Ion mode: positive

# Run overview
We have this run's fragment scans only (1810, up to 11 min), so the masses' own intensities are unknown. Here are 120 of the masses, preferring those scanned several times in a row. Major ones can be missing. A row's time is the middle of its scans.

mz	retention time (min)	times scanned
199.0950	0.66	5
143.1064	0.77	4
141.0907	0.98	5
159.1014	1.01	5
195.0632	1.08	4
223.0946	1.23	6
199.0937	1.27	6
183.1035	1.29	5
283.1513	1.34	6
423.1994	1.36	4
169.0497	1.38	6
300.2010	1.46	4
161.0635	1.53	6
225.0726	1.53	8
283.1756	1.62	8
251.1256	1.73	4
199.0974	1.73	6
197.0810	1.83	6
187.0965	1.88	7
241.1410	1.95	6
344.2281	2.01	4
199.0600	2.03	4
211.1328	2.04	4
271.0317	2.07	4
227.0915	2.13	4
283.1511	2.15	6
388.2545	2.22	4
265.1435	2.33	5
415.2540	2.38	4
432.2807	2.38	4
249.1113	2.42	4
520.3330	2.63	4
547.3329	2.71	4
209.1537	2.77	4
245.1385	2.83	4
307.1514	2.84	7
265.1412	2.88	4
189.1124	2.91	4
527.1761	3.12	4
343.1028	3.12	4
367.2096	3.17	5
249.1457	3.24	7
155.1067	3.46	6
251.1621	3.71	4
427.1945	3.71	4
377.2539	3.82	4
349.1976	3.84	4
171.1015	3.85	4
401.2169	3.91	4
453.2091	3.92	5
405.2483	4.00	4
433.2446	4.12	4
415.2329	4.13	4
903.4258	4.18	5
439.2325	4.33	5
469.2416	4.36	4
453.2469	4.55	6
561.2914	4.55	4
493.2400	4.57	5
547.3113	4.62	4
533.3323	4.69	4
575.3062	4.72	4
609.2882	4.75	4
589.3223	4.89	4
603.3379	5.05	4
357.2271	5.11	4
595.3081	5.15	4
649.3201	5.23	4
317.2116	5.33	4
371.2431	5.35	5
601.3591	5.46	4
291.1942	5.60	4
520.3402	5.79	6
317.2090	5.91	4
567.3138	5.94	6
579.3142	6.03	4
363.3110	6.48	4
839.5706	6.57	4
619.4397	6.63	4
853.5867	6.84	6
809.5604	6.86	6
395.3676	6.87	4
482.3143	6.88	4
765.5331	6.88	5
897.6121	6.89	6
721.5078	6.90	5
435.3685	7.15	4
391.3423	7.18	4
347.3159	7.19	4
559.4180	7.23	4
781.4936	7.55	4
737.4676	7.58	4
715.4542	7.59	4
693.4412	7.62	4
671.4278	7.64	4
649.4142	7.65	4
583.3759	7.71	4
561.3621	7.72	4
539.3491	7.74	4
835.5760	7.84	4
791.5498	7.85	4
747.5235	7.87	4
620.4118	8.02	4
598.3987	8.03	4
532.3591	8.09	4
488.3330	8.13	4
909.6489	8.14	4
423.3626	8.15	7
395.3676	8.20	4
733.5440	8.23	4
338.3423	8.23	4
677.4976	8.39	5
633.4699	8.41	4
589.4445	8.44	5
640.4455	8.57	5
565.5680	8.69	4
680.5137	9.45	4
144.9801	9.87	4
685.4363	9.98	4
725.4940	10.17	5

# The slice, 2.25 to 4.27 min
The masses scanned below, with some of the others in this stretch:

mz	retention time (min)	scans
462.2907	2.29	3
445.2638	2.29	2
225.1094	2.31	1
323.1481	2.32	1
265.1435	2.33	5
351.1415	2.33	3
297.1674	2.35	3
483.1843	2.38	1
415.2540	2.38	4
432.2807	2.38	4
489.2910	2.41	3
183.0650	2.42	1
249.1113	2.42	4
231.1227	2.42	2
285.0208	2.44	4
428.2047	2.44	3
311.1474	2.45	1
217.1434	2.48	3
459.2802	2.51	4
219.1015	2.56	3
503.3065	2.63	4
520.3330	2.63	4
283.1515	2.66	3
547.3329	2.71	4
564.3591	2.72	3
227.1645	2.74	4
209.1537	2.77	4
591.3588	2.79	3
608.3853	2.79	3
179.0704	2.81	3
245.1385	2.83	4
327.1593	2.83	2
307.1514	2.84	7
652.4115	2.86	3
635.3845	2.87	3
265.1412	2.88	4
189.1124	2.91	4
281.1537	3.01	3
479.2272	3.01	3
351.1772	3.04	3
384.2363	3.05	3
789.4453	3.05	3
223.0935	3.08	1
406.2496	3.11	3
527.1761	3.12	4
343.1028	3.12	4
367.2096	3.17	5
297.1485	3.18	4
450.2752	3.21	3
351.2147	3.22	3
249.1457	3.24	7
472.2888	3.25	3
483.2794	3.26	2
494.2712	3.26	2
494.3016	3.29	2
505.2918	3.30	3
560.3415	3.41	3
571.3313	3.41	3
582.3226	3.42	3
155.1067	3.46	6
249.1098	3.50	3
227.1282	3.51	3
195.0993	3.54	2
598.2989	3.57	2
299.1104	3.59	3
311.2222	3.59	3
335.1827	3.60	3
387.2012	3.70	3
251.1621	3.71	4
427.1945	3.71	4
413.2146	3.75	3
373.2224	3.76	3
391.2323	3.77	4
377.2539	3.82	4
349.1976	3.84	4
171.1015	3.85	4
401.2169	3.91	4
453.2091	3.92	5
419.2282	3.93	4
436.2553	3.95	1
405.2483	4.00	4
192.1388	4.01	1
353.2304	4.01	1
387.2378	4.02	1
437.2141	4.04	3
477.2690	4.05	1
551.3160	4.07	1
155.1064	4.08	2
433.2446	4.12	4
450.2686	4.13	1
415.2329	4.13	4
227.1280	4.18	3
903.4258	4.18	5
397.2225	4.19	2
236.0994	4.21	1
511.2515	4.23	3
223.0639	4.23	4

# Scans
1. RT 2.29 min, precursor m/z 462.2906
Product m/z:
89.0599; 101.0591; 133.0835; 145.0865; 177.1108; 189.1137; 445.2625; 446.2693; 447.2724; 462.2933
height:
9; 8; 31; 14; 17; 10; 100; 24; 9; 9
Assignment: Tentative composition C19H44NO11+. This ion alone may not settle the call. Estimated probability 0.80.
Fragment ions: 89.0599 = C4H9O2+; 101.0591 = C5H9O2+; 145.0865 = C7H13O3+; 445.2625 = C19H41O11+ (NH3 lost); 462.2933 = C19H44NO11+ (precursor)

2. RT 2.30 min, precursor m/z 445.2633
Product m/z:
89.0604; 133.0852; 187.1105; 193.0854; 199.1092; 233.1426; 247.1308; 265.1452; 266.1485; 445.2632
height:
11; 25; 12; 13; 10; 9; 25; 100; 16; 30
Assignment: Ion formula C19H41O11+; adduct and structure open. A better scan would help confirm this. Much of the strong signal is not assigned to this ion.

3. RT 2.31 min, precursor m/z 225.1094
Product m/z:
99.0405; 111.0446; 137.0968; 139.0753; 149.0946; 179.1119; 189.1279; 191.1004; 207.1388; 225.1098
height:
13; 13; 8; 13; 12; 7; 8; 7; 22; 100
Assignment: Tentative composition C10H18NaO4+. A better scan would help confirm this.

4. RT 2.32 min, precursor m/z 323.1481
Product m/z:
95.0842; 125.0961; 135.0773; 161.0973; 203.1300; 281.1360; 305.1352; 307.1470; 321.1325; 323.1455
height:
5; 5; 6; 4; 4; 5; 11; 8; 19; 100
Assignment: Tentative composition C15H24NaO6+. A better scan would help confirm this.

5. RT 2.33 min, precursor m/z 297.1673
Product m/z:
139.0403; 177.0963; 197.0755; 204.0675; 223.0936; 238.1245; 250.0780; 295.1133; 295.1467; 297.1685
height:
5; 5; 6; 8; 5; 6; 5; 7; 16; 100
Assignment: Unknown.

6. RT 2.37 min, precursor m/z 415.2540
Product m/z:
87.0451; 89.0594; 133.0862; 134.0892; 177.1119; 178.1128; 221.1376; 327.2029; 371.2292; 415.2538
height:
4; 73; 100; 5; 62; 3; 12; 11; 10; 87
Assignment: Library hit: Nonaethylene glycol; C18H38O10; [M+H]+; OCCOCCOCCOCCOCCOCCOCCOCCOCCO. Class: Organooxygen compounds.
Fragment ions: 89.0594 = C4H9O2+; 133.0862 = C6H13O3+; 177.1119 = C8H17O4+; 221.1376 = C10H21O5+; 415.2538 = C18H39O10+ (precursor)

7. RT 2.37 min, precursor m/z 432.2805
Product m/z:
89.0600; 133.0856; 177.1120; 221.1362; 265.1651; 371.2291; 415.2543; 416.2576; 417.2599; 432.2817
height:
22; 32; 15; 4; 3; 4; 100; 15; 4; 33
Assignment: Elutes with scan 6, and together they fit one molecule, C18H38O10, as [M+H]+ there and [M+NH4]+ here. [M+NH4]+ of C18H38O10, probably Nonaethylene glycol, OCCOCCOCCOCCOCCOCCOCCOCCOCCO. Estimated probability 0.87. Likely class: Organooxygen compounds.
Fragment ions: 89.0600 = C4H9O2+; 133.0856 = C6H13O3+; 177.1120 = C8H17O4+; 415.2543 = C18H39O10+ (NH3 lost); 432.2817 = C18H42NO10+ (precursor)
Candidates for C18H38O10 [M+NH4]+, with the chance of each: Nonaethylene glycol, OCCOCCOCCOCCOCCOCCOCCOCCOCCO, p=87%; none of these, p=13%

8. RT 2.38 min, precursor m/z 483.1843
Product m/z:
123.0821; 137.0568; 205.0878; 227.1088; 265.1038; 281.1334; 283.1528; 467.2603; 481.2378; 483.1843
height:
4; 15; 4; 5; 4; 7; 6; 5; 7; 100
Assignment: Ion formula C21H32NaO11+; adduct and structure open. This ion alone may not settle the call.

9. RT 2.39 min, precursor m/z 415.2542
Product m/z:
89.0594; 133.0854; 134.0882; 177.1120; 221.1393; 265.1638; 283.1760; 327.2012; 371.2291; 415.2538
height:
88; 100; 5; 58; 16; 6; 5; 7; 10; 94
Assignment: Level 2: Nonaethylene glycol | C18H38O10 | [M+H]+ | C(COCCOCCOCCOCCOCCO)OCCOCCOCCO. Belongs to Organooxygen compounds.
Fragment ions: 89.0594 = C4H9O2+; 133.0854 = C6H13O3+; 177.1120 = C8H17O4+; 265.1638 = C12H25O6+; 327.2012 = C14H31O8+ (C4H8O2 lost); 415.2538 = C18H39O10+ (precursor)

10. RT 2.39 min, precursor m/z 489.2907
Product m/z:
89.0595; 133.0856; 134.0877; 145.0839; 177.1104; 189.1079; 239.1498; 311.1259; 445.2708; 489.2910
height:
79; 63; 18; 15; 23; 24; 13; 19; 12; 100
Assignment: Tentative composition C21H45O12+.

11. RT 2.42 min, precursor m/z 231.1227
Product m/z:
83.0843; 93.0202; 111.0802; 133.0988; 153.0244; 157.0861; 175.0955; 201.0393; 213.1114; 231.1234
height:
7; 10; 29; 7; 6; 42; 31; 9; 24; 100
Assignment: Ion formula C11H19O5+; adduct and structure open. Estimated probability 0.98.
Fragment ions: 111.0802 = C7H11O+; 157.0861 = C8H13O3+ (C3H6O2 lost); 175.0955 = C8H15O4+ (C3H4O lost); 213.1114 = C11H17O4+ (H2O lost); 231.1234 = C11H19O5+ (precursor)

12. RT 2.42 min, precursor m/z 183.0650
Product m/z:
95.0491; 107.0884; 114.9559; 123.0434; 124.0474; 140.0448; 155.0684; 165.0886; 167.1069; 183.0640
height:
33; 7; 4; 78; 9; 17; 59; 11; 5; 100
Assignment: C9H11O4+; most likely C9H10O4 as [M+H]+. No structure assigned. A better scan would help confirm this. Estimated probability 0.92.
Fragment ions: 95.0491 = C6H7O+ (C3H4O3 lost); 123.0434 = C7H7O2+ (C2H4O2 lost); 183.0640 = C9H11O4+ (precursor)
Candidates for C9H10O4 [M+H]+, with the chance of each: Syringaldehyde, COc1cc(C=O)cc(OC)c1O, p=26%; 5-hydroxy-2,4-dimethoxybenzaldehyde, COc1cc(OC)c(C=O)cc1O, p=3%; 4-hydroxy-2,5-dimethoxybenzaldehyde, COc1cc(C=O)c(OC)cc1O, p=3%; none of these, p=68%

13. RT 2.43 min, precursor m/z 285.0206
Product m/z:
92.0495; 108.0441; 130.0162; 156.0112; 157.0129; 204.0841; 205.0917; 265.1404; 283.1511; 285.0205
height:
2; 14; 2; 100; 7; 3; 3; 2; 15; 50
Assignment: [M+H]+ of C10H9ClN4O2S, probably Sulfachloropyridazine, Nc1ccc(S(=O)(=O)Nc2ccc(Cl)nn2)cc1. Estimated probability 0.79. Likely class: Benzene and substituted derivatives.
Fragment ions: 108.0441 = C6H6NO+; 156.0112 = C6H6NO2S+; 285.0205 = C10H10ClN4O2S+ (precursor)
Candidates for C10H9ClN4O2S [M+H]+, with the chance of each: Sulfachloropyridazine, Nc1ccc(S(=O)(=O)Nc2ccc(Cl)nn2)cc1, p=79%; Sulfaclozine, Nc1ccc(S(=O)(=O)Nc2cncc(Cl)n2)cc1, p=15%; none of these, p=6%

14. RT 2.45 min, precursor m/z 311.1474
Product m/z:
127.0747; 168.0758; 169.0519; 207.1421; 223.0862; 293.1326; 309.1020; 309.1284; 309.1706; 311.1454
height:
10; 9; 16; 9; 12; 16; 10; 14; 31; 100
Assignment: Fragments with one fitting formula: 168.0758 C7H10N3O2+.

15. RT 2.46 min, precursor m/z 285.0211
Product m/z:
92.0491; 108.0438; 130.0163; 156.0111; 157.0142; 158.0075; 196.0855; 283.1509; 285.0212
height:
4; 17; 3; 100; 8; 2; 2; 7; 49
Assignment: C10H9ClN4O2S, seen as [M+H]+. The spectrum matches Sulfachloropyridazine, Nc1ccc(S(=O)(=O)Nc2ccc(Cl)nn2)cc1 (MSI level 2). Ambiguous: Sulfaclozine (Nc1ccc(S(=O)(=O)Nc2cncc(Cl)n2)cc1) fits too. (Benzenoids / Benzene and substituted derivatives).
Fragment ions: 92.0491 = C6H6N+; 108.0438 = C6H6NO+; 130.0163 = C4H5ClN3+; 156.0111 = C6H6NO2S+; 285.0212 = C10H10ClN4O2S+ (precursor)

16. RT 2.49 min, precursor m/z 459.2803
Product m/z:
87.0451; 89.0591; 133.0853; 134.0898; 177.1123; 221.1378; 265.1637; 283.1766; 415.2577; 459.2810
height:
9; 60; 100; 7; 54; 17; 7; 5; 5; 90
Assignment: Formula C20H42O11, ion [M+H]+. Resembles decaethylene glycol (OCCOCCOCCOCCOCCOCCOCCOCCOCCOCCO) but not peak for peak; possibly an isomer. (Organic oxygen compounds / Organooxygen compounds).
Fragment ions: 89.0591 = C4H9O2+; 133.0853 = C6H13O3+; 177.1123 = C8H17O4+; 221.1378 = C10H21O5+; 265.1637 = C12H25O6+; 459.2810 = C20H43O11+ (precursor)

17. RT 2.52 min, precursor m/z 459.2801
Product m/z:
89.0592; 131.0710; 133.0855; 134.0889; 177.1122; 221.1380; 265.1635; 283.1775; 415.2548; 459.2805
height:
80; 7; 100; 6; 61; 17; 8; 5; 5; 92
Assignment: decaethylene glycol, C20H42O11, [M+H]+, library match (level 2). SMILES OCCOCCOCCOCCOCCOCCOCCOCCOCCOCCO. Compound class: Organic oxygen compounds / Organooxygen compounds.
Fragment ions: 89.0592 = C4H9O2+; 131.0710 = C6H11O3+; 133.0855 = C6H13O3+; 177.1122 = C8H17O4+; 221.1380 = C10H21O5+; 265.1635 = C12H25O6+; 415.2548 = C18H39O10+ (C2H4O lost); 459.2805 = C20H43O11+ (precursor)

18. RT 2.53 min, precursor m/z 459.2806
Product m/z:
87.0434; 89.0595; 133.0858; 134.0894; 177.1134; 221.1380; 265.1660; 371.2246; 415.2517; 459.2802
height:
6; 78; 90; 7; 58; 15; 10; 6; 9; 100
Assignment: [M+H]+, C20H42O11, OCCOCCOCCOCCOCCOCCOCCOCCOCCOCCO, decaethylene glycol [level 2]. Class: Organic oxygen compounds > Organooxygen compounds.
Fragment ions: 87.0434 = C4H7O2+; 89.0595 = C4H9O2+; 133.0858 = C6H13O3+; 221.1380 = C10H21O5+; 415.2517 = C18H39O10+ (C2H4O lost); 459.2802 = C20H43O11+ (precursor)

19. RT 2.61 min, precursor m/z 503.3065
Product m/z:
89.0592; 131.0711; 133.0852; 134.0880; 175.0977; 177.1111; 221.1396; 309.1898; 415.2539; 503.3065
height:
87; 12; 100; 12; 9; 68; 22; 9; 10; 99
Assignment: C22H46O12, [M+H]+: undecaethylene glycol or an isomer (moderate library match). OCCOCCOCCOCCOCCOCCOCCOCCOCCOCCOCCO. (Organooxygen compounds).
Fragment ions: 89.0592 = C4H9O2+; 133.0852 = C6H13O3+; 177.1111 = C8H17O4+; 503.3065 = C22H47O12+ (precursor)

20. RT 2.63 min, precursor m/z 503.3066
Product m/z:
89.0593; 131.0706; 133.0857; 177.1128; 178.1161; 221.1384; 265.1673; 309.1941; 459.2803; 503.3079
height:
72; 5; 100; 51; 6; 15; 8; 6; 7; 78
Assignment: [M+H]+, C22H46O12, OCCOCCOCCOCCOCCOCCOCCOCCOCCOCCOCCO, undecaethylene glycol [level 2]. (Organic oxygen compounds / Organooxygen compounds).
Fragment ions: 89.0593 = C4H9O2+; 131.0706 = C6H11O3+; 133.0857 = C6H13O3+; 177.1128 = C8H17O4+; 221.1384 = C10H21O5+; 459.2803 = C20H43O11+ (C2H4O lost); 503.3079 = C22H47O12+ (precursor)

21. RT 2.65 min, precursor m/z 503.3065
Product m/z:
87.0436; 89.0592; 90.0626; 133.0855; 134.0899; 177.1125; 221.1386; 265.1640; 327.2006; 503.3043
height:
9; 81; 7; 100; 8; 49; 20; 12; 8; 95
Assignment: Formula C22H46O12, ion [M+H]+. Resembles undecaethylene glycol (OCCOCCOCCOCCOCCOCCOCCOCCOCCOCCOCCO) but not peak for peak; possibly an isomer. Class: Organic oxygen compounds / Organooxygen compounds.
Fragment ions: 87.0436 = C4H7O2+; 89.0592 = C4H9O2+; 133.0855 = C6H13O3+; 177.1125 = C8H17O4+; 221.1386 = C10H21O5+; 265.1640 = C12H25O6+; 327.2006 = C14H31O8+; 503.3043 = C22H47O12+ (precursor)

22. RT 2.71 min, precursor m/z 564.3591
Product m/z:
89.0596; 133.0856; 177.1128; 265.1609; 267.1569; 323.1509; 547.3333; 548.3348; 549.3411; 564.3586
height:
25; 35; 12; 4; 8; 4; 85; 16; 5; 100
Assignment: C24H50O13, seen as [M+NH4]+; assigned to dodecaethylene glycol, OCCOCCOCCOCCOCCOCCOCCOCCOCCOCCOCCOCCO. Estimated probability 0.95. Likely class: Organooxygen compounds.
Fragment ions: 89.0596 = C4H9O2+; 133.0856 = C6H13O3+; 177.1128 = C8H17O4+; 547.3333 = C24H51O13+ (NH3 lost); 564.3586 = C24H54NO13+ (precursor)
Candidates for C24H50O13 [M+NH4]+, with the chance of each: dodecaethylene glycol, OCCOCCOCCOCCOCCOCCOCCOCCOCCOCCOCCOCCO, p=95%; none of these, p=5%

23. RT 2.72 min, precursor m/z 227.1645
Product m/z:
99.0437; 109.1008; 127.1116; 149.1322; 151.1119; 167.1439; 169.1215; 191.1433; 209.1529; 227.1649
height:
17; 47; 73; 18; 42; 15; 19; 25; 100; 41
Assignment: Ion formula C13H23O3+; adduct and structure open. Estimated probability 1.00.
Fragment ions: 99.0437 = C5H7O2+; 109.1008 = C8H13+; 127.1116 = C8H15O+; 149.1322 = C11H17+ (C2H6O3 lost); 151.1119 = C10H15O+ (C3H8O2 lost); 169.1215 = C10H17O2+ (C3H6O lost); 191.1433 = C13H19O+ (2 H2O lost); 209.1529 = C13H21O2+ (H2O lost); 227.1649 = C13H23O3+ (precursor)

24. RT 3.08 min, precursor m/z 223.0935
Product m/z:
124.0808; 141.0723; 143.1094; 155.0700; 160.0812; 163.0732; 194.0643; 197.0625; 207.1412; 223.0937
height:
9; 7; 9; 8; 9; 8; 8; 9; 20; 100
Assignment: Precursor loses C2H4O2 to 163.0732. Fragments with one fitting formula: 155.0700 C8H11O3+.

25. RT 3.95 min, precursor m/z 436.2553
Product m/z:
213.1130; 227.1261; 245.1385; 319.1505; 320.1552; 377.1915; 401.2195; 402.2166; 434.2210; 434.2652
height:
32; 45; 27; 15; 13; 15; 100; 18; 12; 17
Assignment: Tentative composition C21H34N5O5+. Estimated probability 0.58.
Fragment ions: 213.1130 = C12H13N4+; 227.1261 = C10H17N3O3+•; 401.2195 = C21H29N4O4+ (H2O + NH3 lost)

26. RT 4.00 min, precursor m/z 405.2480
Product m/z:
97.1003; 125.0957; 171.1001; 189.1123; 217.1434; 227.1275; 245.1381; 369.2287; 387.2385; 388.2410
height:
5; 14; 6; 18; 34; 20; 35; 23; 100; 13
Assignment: Tentative composition C20H37O8+.
Fragment ions: 97.1003 = C7H13+; 125.0957 = C8H13O+; 189.1123 = C9H17O4+; 217.1434 = C11H21O4+; 227.1275 = C12H19O4+; 245.1381 = C12H21O5+; 387.2385 = C20H35O7+ (H2O lost)

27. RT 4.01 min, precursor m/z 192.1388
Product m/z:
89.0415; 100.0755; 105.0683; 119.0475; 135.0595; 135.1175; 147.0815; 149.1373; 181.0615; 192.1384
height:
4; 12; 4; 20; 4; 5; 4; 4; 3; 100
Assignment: Ion formula C12H18NO+; adduct and structure open.

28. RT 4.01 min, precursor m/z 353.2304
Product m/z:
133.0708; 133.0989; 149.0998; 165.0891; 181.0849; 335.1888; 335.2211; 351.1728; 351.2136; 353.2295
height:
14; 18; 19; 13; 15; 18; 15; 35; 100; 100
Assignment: Unassigned.

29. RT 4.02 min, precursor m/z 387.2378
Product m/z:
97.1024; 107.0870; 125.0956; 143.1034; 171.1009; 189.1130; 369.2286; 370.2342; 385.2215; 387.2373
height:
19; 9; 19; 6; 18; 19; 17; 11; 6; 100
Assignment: Tentative composition C20H35O7+.

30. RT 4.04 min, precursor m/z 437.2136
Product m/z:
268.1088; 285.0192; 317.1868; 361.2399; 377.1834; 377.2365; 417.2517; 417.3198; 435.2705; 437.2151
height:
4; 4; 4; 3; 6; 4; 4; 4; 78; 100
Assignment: Tentative composition C21H34NaO8+. This ion alone may not settle the call.

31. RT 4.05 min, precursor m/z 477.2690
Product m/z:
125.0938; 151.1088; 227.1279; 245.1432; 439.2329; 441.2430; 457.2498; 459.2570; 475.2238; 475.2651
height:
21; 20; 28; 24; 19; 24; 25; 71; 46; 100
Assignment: Tentative composition C23H41O10+. This ion alone may not settle the call.

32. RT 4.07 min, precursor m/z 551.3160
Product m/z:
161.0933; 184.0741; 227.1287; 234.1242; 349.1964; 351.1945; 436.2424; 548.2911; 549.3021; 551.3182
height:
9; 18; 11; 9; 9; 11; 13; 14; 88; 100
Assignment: No annotation.

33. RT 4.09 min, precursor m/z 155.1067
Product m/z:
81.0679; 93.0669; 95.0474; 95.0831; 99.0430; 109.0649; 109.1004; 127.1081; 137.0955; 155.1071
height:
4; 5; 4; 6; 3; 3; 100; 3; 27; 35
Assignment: C9H15O2+; most likely C9H14O2 as [M+H]+. No structure assigned. A better scan would help confirm this. Estimated probability 0.91.
Fragment ions: 109.1004 = C8H13+ (CH2O2 lost); 137.0955 = C9H13O+ (H2O lost); 155.1071 = C9H15O2+ (precursor)
Candidates for C9H14O2 [M+H]+, with the chance of each: 4-methyl-2-propan-2-yl-2,3-dihydropyran-6-one, CC1=CC(=O)OC(C(C)C)C1, p=34%; 2-nonen-4-olide, CCCCCC1C=CC(=O)O1, p=14%; 2-butan-2-yl-2,3-dihydropyran-6-one, CCC(C)C1CC=CC(=O)O1, p=3%; 2-butyl-3-methyl-2H-furan-5-one, CCCCC1OC(=O)C=C1C, p=3%; 2-(3-methylcyclohexen-1-yl)acetic acid, CC1C=C(CC(=O)O)CCC1, p=3%; none of these, p=43%

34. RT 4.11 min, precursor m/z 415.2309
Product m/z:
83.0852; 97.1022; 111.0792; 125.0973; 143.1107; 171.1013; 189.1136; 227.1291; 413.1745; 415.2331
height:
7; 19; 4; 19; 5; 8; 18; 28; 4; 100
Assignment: Tentative composition C21H35O8+. This ion alone may not settle the call.

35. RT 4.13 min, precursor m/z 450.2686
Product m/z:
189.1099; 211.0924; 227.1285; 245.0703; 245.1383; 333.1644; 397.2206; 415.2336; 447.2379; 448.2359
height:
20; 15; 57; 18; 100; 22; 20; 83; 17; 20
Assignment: Tentative composition C21H40NO9+.
Fragment ions: 227.1285 = C12H19O4+; 245.1383 = C12H21O5+; 397.2206 = C21H33O7+ (2 H2O + NH3 lost); 415.2336 = C21H35O8+ (H2O + NH3 lost)

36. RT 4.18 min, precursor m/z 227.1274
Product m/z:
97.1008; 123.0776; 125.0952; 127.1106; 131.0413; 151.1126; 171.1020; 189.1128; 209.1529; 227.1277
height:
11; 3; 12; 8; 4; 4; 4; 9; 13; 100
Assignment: Tentative composition C12H19O4+. A better scan would help confirm this.

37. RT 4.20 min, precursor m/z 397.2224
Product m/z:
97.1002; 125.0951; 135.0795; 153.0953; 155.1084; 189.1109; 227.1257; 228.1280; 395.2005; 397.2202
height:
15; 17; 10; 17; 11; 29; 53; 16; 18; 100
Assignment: Tentative composition C21H33O7+.

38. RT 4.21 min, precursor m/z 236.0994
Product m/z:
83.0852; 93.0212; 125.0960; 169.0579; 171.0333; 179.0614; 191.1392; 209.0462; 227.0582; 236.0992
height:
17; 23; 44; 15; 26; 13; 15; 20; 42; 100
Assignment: Fragments with one fitting formula: 83.0852 C6H11+.

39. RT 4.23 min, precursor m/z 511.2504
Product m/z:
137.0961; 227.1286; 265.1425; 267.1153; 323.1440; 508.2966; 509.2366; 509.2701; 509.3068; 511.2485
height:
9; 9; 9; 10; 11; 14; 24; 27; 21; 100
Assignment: Tentative composition C22H35N6O8+. This spectrum alone may not be enough to confirm it. Estimated probability 0.71.
Fragment ions: 137.0961 = C9H13O+; 227.1286 = C13H15N4+; 265.1425 = C15H21O4+; 323.1440 = C12H23N2O8+; 511.2485 = C22H35N6O8+ (precursor)
Candidates for C22H34N6O8 [M+H]+, with the chance of each: CC(NC(=O)C1CCCN1C(=O)CNC(=O)C1CC(O)CN1C(=O)C1CCCN1C(=O)CN)C(=O)O, p=45%; none of these, p=55%

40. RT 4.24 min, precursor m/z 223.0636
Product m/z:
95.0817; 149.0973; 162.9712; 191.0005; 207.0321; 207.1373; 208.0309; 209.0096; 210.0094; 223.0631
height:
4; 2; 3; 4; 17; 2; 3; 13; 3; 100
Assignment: Likely siloxane background ion. A better scan would help confirm this. Estimated probability 0.93.

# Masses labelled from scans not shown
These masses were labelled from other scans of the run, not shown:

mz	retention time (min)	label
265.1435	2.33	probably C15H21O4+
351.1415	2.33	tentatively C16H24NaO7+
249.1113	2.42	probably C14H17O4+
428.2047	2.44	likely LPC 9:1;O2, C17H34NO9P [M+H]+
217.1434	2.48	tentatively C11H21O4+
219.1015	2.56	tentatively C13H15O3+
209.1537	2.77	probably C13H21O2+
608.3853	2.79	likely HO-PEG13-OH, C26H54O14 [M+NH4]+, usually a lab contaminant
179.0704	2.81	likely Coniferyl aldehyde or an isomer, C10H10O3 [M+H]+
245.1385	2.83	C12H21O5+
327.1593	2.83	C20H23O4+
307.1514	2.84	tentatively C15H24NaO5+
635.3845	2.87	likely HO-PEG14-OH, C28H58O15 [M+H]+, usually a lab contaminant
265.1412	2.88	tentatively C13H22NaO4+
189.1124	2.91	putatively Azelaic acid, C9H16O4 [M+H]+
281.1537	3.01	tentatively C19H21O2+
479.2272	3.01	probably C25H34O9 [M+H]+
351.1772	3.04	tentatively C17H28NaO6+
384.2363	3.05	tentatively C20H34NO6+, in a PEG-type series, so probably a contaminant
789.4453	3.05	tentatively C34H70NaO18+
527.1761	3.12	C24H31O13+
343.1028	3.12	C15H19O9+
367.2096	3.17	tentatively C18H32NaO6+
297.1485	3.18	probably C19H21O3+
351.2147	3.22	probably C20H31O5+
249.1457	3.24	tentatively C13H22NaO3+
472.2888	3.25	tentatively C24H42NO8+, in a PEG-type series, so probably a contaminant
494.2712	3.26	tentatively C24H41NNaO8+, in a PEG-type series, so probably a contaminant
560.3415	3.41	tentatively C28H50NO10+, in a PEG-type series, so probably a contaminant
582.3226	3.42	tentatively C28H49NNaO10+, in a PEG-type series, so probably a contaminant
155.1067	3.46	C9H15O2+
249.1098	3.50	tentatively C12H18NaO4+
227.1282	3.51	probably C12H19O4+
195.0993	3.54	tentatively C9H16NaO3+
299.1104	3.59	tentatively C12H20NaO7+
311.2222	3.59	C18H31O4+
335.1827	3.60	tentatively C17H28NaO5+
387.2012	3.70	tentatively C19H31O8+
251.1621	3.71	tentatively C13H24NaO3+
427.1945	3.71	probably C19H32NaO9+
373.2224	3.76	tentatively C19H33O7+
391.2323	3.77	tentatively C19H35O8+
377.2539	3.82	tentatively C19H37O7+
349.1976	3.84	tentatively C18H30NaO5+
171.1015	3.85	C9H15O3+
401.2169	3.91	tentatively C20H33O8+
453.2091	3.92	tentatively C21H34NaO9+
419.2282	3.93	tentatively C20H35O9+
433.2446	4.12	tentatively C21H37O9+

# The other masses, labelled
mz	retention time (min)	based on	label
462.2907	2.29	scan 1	tentatively C19H44NO11+
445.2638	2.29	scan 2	probably C19H41O11+ (the spectrum may be mixed)
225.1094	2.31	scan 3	tentatively C10H18NaO4+
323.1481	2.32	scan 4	tentatively C15H24NaO6+
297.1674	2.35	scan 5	no label
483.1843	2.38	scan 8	probably C21H32NaO11+
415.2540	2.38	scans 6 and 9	putatively Nonaethylene glycol, C18H38O10 [M+H]+, usually a lab contaminant
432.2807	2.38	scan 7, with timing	probably [M+NH4]+ of the molecule that gives 415.2540 (putatively Nonaethylene glycol), usually a lab contaminant
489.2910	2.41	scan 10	tentatively C21H45O12+
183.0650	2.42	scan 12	probably C9H10O4 [M+H]+
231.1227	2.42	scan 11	C11H19O5+
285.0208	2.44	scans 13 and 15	likely Sulfachloropyridazine, C10H9ClN4O2S [M+H]+, often an added standard
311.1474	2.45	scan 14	no label
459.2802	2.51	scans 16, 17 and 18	putatively decaethylene glycol, C20H42O11 [M+H]+, usually a lab contaminant
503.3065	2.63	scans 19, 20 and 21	putatively undecaethylene glycol, C22H46O12 [M+H]+, usually a lab contaminant
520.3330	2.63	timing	probably [M+NH4]+ of the molecule that gives 503.3065 (putatively undecaethylene glycol), usually a lab contaminant
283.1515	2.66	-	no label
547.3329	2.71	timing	probably [M+H]+ of the molecule that gives 564.3591 (dodecaethylene glycol), usually a lab contaminant
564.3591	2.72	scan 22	dodecaethylene glycol, C24H50O13 [M+NH4]+, usually a lab contaminant
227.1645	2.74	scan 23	C13H23O3+
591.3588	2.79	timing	probably [M+H]+ of the molecule that gives 608.3853 (likely HO-PEG13-OH), usually a lab contaminant
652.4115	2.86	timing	probably [M+NH4]+ of the molecule that gives 635.3845 (likely HO-PEG14-OH), usually a lab contaminant
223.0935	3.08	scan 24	no label
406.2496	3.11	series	probably a PEG-type polymer or detergent, one of a series 44.026 Da apart in neutral mass
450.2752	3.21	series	probably a PEG-type polymer or detergent, one of a series 44.026 Da apart in neutral mass
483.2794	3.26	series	probably a PEG-type polymer or detergent, one of a series 44.026 Da apart in neutral mass
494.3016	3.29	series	probably a PEG-type polymer or detergent, one of a series 44.026 Da apart in neutral mass
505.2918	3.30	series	probably a PEG-type polymer or detergent, one of a series 44.026 Da apart in neutral mass
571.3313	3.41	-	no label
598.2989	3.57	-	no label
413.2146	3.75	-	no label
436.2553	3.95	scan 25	tentatively C21H34N5O5+
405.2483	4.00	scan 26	tentatively C20H37O8+
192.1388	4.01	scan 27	probably C12H18NO+
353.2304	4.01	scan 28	no label
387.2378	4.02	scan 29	tentatively C20H35O7+
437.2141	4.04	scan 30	tentatively C21H34NaO8+
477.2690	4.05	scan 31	tentatively C23H41O10+
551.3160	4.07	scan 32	no label
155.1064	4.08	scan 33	probably C9H14O2 [M+H]+
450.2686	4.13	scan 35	tentatively C21H40NO9+
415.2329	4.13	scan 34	tentatively C21H35O8+
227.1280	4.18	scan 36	tentatively C12H19O4+
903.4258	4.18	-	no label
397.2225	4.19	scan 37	tentatively C21H33O7+
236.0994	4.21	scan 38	no label
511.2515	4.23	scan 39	tentatively C22H35N6O8+
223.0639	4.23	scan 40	probably a siloxane background ion

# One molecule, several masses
- At 2.38 min, 2 masses probably come from one molecule, putatively Nonaethylene glycol (C18H38O10), usually a lab contaminant: 415.2540 [M+H]+ and 432.2807 [M+NH4]+.
- At 2.63 min, 2 masses probably come from one molecule, putatively undecaethylene glycol (C22H46O12), usually a lab contaminant: 503.3065 [M+H]+ and 520.3330 [M+NH4]+.
- At 2.72 min, 2 masses probably come from one molecule, dodecaethylene glycol (C24H50O13), usually a lab contaminant: 564.3591 [M+NH4]+ and 547.3329 [M+H]+.
- At 2.79 min, 2 masses probably come from one molecule, likely HO-PEG13-OH (C26H54O14), usually a lab contaminant: 608.3853 [M+NH4]+ and 591.3588 [M+H]+.
- At 2.87 min, 2 masses probably come from one molecule, likely HO-PEG14-OH (C28H58O15), usually a lab contaminant: 635.3845 [M+H]+ and 652.4115 [M+NH4]+.